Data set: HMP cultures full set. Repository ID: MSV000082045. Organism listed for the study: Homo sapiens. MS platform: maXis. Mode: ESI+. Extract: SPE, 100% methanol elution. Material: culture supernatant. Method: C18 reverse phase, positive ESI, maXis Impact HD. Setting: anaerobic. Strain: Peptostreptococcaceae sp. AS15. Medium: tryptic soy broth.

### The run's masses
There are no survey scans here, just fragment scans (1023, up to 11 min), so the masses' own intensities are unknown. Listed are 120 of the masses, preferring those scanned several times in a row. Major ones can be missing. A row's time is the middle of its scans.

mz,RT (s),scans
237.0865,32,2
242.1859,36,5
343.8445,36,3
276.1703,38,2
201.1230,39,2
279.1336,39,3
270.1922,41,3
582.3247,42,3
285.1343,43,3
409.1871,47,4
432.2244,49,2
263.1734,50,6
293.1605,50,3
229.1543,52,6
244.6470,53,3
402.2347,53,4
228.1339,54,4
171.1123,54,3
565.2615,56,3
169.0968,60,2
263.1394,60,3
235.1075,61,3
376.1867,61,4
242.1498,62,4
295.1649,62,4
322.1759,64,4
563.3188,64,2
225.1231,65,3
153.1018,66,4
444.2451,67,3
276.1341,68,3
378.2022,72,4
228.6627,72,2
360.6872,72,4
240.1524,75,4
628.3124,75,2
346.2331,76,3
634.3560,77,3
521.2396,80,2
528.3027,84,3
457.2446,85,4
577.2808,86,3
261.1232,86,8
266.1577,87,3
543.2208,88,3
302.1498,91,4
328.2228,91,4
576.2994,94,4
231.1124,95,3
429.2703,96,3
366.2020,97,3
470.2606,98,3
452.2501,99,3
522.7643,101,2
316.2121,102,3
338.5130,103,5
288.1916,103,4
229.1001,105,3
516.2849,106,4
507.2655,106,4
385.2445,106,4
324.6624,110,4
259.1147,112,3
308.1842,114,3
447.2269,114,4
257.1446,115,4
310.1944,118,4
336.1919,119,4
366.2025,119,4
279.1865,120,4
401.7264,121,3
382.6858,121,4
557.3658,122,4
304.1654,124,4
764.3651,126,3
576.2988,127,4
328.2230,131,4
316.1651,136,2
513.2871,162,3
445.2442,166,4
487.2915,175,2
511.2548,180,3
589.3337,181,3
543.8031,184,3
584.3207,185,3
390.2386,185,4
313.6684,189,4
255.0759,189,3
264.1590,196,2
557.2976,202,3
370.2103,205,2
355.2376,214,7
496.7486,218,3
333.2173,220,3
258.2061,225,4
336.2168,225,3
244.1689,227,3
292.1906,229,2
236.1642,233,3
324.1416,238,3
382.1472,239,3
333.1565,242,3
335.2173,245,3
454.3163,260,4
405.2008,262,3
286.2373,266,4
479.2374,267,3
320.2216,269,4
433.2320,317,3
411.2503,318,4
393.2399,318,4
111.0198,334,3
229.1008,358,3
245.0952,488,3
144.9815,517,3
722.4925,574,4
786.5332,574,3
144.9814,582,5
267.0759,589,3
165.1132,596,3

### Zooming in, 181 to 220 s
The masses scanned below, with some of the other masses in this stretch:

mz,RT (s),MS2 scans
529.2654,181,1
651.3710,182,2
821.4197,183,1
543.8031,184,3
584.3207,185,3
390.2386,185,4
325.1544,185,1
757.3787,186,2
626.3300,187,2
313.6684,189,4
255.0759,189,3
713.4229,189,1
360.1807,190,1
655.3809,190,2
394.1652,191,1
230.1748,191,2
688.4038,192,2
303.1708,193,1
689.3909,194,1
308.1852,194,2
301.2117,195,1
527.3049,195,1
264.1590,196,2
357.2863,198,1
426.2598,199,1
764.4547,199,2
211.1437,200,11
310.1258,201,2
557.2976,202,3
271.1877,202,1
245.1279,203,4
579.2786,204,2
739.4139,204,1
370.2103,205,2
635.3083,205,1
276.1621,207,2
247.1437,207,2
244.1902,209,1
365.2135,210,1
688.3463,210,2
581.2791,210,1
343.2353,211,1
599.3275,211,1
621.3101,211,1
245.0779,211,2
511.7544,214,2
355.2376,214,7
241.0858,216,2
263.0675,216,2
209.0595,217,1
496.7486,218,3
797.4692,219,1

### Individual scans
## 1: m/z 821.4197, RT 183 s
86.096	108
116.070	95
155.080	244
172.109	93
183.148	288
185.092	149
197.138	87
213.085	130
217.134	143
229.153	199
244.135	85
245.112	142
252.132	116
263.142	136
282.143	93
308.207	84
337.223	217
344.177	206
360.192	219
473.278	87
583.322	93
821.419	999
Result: Fragments with one fitting formula: 116.070 C5H10NO2+, 86.096 C5H12N+. Often a marker: 86.096 (leucine or isoleucine immonium); isomers are possible.

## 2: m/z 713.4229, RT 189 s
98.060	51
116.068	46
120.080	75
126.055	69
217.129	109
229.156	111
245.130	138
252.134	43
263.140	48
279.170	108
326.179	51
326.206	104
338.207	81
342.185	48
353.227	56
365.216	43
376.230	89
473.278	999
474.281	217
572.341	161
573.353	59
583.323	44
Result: Fragments with one fitting formula: 126.055 C6H8NO2+, 98.060 C5H8NO+.

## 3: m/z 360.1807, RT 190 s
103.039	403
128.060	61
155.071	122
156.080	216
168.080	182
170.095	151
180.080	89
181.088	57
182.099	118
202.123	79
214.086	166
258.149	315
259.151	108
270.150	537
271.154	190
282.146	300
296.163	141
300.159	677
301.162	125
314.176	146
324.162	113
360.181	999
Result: Likely formula C20H25NO5 ([M+H]+, ion C20H26NO5+). (p = 0.94).
Peaks: 360.181 precursor; 300.159 C18H22NO3+ (C2H4O2 lost); 296.163 C19H22NO2+ (CH2O2 + H2O lost); 214.086 C13H12NO2+ (C7H14O3 lost); 180.080 C13H10N+ (C7H16O5 lost); 170.095 C12H12N+ (C8H14O5 lost); 168.080 C12H10N+ (C8H16O5 lost); 156.080 C11H10N+; 103.039 C4H7O3+

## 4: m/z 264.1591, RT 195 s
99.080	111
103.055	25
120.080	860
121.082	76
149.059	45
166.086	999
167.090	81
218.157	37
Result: C15H21NO3, seen as [M+H]+. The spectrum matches Phe-C6:0, CCCCCC(=O)NC(Cc1ccccc1)C(=O)O (MSI level 2).
Peaks: 166.086 C9H12NO2+ (piece *NC(Cc1ccccc1)C(=O)O); 149.059 C9H9O2+ (piece *C(Cc1ccccc1)C(=O)O); 103.055 C8H7+ (C7H15NO3 lost); 99.080 C6H11O+ (piece *C(=O)CCCCC)

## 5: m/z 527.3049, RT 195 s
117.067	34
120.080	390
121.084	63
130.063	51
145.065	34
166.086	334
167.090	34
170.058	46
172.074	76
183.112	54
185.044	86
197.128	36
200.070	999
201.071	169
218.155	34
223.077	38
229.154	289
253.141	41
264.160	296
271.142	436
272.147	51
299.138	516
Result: Fragments with one fitting formula: 166.086 C9H12NO2+.

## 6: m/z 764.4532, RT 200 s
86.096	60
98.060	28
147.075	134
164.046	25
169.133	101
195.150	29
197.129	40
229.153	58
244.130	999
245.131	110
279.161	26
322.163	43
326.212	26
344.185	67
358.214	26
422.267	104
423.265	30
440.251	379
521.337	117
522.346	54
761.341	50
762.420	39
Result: Fragments with one fitting formula: 169.133 C9H17N2O+, 86.096 C5H12N+.

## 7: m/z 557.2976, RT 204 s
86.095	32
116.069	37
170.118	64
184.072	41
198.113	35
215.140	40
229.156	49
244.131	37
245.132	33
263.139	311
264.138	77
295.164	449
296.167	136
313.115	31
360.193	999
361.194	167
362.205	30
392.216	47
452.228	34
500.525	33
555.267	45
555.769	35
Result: Likely formula C29H40N4O7 ([M+H]+, ion C29H41N4O7+). (p = 0.78).
Peaks: 392.216 C20H30N3O5+ (C9H11NO2 lost); 295.164 C15H23N2O4+; 264.138 C18H18NO+; 184.072 C7H10N3O3+; 170.118 C9H16NO2+

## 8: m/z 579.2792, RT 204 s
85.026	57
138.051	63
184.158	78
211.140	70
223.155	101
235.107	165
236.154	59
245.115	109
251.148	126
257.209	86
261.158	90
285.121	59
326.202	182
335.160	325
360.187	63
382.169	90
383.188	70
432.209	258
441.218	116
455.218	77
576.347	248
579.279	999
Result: Appears at about the same time as scan 7, and together they fit one molecule, C29H40N4O7, as [M+H]+ there and [M+Na]+ here. The ion is then C29H40N4NaO7+.
Peaks: 579.279 precursor; 432.209 C20H31N3NaO6+ (C9H9NO lost); 383.188 C15H28N4NaO6+ (C14H12O lost); 360.187 C17H27N3NaO4+; 335.160 C20H24NaO3+; 326.202 C25H26+•; 261.158 C15H21N2O2+; 245.115 C13H18NaO3+; 235.107 C12H15N2O3+; 223.155 C11H19N4O+; 85.026 C2H6NaO2+

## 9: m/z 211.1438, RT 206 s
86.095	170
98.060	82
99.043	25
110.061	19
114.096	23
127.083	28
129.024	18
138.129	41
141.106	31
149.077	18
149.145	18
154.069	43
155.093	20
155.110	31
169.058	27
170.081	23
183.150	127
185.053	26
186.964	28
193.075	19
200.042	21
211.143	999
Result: The ion is C11H19N2O2+.

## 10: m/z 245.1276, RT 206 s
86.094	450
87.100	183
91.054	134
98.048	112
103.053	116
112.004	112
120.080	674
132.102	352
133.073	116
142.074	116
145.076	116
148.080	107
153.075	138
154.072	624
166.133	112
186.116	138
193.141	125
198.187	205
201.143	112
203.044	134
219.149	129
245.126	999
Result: Fragments with one fitting formula: 166.133 C9H16N3+, 145.076 C9H9N2+, 103.053 C8H7+, 91.054 C7H7+. Often a marker: 91.054 (benzyl or tropylium); isomers are possible.

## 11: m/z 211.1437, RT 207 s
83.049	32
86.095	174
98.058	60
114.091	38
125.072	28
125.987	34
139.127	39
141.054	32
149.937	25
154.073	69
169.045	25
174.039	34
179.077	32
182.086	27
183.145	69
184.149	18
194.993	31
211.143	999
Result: The ion is C11H19N2O2+.

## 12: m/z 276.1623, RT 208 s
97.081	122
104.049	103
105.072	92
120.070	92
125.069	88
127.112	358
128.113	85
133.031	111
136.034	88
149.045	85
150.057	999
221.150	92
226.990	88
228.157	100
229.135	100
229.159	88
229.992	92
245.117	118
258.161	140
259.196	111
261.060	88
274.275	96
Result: [M+H]+ of C13H25NO3S; a weak lead is Met-C8:0, CCCCCCCC(=O)NC(CCSC)C(=O)O or something close to it. (p = 0.58). Likely class: Carboxylic acids and derivatives.
Peaks: 150.057 C5H12NO2S+ (C8H14O lost); 133.031 C5H9O2S+ (C8H17NO lost); 127.112 C8H15O+ (C5H11NO2S lost); 104.049 C7H6N+
Candidates for C13H25NO3S [M+H]+, with the chance of each: Met-C8:0, CCCCCCCC(=O)NC(CCSC)C(=O)O (43%); none of these (57%)

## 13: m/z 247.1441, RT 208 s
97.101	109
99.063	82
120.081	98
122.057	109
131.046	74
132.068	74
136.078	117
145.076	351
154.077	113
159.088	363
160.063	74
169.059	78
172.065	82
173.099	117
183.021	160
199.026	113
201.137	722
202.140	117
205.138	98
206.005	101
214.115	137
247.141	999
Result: Mass differences fit CH2O2 to 201.137. Fragments with one fitting formula: 145.076 C9H9N2+, 97.101 C7H13+.

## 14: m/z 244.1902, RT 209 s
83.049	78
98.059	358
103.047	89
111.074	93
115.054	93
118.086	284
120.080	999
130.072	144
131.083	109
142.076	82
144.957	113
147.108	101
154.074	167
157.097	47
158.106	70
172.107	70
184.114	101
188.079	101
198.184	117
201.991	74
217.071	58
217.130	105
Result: The ion is C13H26NO3+. (p = 0.91).
Peaks: 198.184 C12H24NO+ (CH2O2 lost); 118.086 C5H12NO2+ (C8H14O lost); 115.054 C9H7+; 98.059 C5H8NO+ (C8H18O2 lost); 83.049 C5H7O+ (C8H19NO2 lost)

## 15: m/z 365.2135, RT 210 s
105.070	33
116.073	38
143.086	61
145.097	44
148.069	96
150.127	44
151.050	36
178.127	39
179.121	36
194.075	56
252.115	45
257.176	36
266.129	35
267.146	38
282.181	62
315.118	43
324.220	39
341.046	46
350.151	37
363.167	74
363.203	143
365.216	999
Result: Fragments with one fitting formula: 150.127 C10H16N+, 145.097 C6H13N2O2+.

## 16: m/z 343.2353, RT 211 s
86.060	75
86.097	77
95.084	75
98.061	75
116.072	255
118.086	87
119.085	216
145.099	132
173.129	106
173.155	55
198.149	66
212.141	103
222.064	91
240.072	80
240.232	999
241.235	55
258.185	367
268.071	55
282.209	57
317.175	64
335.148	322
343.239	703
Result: Fragments with one fitting formula: 119.085 C9H11+, 118.086 C5H12NO2+.

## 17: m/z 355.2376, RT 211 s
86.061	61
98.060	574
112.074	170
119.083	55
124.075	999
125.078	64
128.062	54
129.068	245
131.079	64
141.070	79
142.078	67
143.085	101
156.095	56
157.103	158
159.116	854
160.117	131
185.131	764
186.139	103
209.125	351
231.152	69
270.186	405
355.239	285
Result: Likely formula C22H30N2O2 ([M+H]+, ion C22H31N2O2+). A better scan would help confirm this. (p = 0.74).
Peaks: 185.131 C14H17+ (C8H14N2O2 lost); 159.116 C12H15+ (C10H16N2O2 lost); 143.085 C11H11+; 141.070 C11H9+; 124.075 C7H10NO+; 112.074 C6H10NO+; 98.060 C5H8NO+

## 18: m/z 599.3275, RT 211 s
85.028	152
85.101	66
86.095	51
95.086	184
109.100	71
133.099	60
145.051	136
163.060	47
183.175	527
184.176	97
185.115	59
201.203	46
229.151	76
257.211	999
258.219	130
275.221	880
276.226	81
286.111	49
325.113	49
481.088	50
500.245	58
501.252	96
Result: Ion formula probably C27H51O14+. (p = 0.59).
Peaks: 501.252 C21H41O13+ (C6H10O lost); 325.113 C12H21O10+; 275.221 C15H31O4+; 183.175 C12H23O+; 163.060 C6H11O5+; 109.100 C8H13+; 95.086 C7H11+; 85.101 C6H13+; 85.028 C4H5O2+

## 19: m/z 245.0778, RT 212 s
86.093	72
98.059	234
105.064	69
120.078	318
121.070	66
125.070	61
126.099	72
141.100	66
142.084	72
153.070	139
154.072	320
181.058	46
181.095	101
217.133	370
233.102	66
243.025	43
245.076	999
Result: Fragments with one fitting formula: 125.070 C6H9N2O+.

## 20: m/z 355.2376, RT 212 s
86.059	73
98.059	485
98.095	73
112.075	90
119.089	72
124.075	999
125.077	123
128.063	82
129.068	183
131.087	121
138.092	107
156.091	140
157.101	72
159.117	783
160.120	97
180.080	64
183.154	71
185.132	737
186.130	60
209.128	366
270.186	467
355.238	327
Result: Likely formula C22H30N2O2 ([M+H]+, ion C22H31N2O2+). A better scan would help confirm this. (p = 0.74).
Peaks: 355.238 precursor; 209.128 C11H17N2O2+ (C11H14 lost); 185.132 C14H17+ (C8H14N2O2 lost); 180.080 C13H10N+ (C9H21NO2 lost); 159.117 C12H15+ (C10H16N2O2 lost); 157.101 C12H13+ (C10H18N2O2 lost); 124.075 C7H10NO+; 112.075 C6H10NO+; 98.059 C5H8NO+; 86.059 C4H8NO+

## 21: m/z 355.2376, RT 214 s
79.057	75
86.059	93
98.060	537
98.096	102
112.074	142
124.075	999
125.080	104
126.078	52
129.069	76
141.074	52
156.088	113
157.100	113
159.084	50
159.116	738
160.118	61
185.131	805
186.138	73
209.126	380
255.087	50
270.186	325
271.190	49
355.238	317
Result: Ion formula probably C22H31N2O2+. (p = 0.77).
Peaks: 355.238 precursor; 185.131 C14H17+ (C8H14N2O2 lost); 159.116 C12H15+ (C10H16N2O2 lost); 157.100 C12H13+ (C10H18N2O2 lost); 129.069 C10H9+; 124.075 C7H10NO+; 98.096 C6H12N+; 98.060 C5H8NO+; 86.059 C4H8NO+

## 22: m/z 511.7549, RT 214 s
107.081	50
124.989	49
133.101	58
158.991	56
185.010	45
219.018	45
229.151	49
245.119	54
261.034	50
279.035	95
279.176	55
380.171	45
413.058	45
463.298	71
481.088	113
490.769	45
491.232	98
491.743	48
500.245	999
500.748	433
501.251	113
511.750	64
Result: Fragments with one fitting formula: 133.101 C10H13+, 107.081 C3H11N2O2+.

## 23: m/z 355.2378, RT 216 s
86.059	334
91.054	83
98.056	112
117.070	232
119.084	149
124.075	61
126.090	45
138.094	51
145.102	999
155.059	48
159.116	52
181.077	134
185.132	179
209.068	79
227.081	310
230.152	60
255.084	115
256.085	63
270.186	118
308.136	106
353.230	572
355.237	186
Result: Ion formula probably C22H31N2O2+. A better scan would help confirm this.

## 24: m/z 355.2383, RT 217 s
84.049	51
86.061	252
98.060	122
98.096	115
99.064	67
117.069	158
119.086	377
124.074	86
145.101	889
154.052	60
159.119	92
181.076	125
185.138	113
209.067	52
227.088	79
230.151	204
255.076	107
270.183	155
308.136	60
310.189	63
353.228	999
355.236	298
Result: Ion formula probably C22H31N2O2+. A better scan would help confirm this.

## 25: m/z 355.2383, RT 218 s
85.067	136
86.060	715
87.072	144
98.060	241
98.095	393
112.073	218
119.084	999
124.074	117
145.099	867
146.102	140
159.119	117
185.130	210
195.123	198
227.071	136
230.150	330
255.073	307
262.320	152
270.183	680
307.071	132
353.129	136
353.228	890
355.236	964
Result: Ion formula probably C22H31N2O2+. A better scan would help confirm this.

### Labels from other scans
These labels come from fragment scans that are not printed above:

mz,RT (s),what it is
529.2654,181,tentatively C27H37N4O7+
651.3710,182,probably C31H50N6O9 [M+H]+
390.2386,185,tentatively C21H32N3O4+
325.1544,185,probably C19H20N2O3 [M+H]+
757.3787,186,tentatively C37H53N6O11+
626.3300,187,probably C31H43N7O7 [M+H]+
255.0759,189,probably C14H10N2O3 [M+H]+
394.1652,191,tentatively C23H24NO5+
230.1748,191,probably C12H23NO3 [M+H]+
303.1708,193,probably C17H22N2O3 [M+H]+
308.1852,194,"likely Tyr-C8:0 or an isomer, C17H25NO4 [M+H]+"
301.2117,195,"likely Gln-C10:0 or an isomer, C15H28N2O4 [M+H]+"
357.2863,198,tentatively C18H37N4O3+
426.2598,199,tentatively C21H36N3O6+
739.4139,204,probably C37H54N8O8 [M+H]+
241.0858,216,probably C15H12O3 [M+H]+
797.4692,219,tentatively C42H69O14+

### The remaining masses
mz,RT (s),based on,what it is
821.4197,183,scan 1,unknown
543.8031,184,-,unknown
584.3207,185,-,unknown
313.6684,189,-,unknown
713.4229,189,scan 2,unknown
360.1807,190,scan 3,probably C20H25NO5 [M+H]+
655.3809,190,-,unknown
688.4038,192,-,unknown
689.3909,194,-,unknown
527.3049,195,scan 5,unknown
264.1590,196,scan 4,"putatively Phe-C6:0, C15H21NO3 [M+H]+"
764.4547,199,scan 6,unknown
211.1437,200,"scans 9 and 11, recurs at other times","probably C11H19N2O2+ (perhaps background, or a peak's tail)"
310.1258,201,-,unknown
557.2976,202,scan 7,probably C29H40N4O7 [M+H]+
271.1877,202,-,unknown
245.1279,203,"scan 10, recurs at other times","unknown (perhaps background, or a peak's tail)"
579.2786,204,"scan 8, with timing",probably [M+Na]+ of the molecule that gives 557.2976 (C29H40N4O7)
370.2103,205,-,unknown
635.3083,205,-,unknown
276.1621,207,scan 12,"tentatively Met-C8:0 or an isomer, C13H25NO3S [M+H]+"
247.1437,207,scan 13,unknown
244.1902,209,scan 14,C13H26NO3+
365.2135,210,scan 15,unknown
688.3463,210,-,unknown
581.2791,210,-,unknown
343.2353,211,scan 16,unknown
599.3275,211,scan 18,tentatively C27H51O14+
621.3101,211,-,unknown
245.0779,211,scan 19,unknown
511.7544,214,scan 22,unknown
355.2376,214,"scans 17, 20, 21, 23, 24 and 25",probably C22H30N2O2 [M+H]+
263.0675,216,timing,probably [M+Na]+ of the molecule that gives 241.0858 (C15H12O3)
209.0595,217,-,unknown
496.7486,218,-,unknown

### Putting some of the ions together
- At 202 s, 2 masses probably come from one molecule, C29H40N4O7: 557.2976 [M+H]+ and 579.2786 [M+Na]+.
- At 216 s, 2 masses probably come from one molecule, C15H12O3: 241.0858 [M+H]+ and 263.0675 [M+Na]+.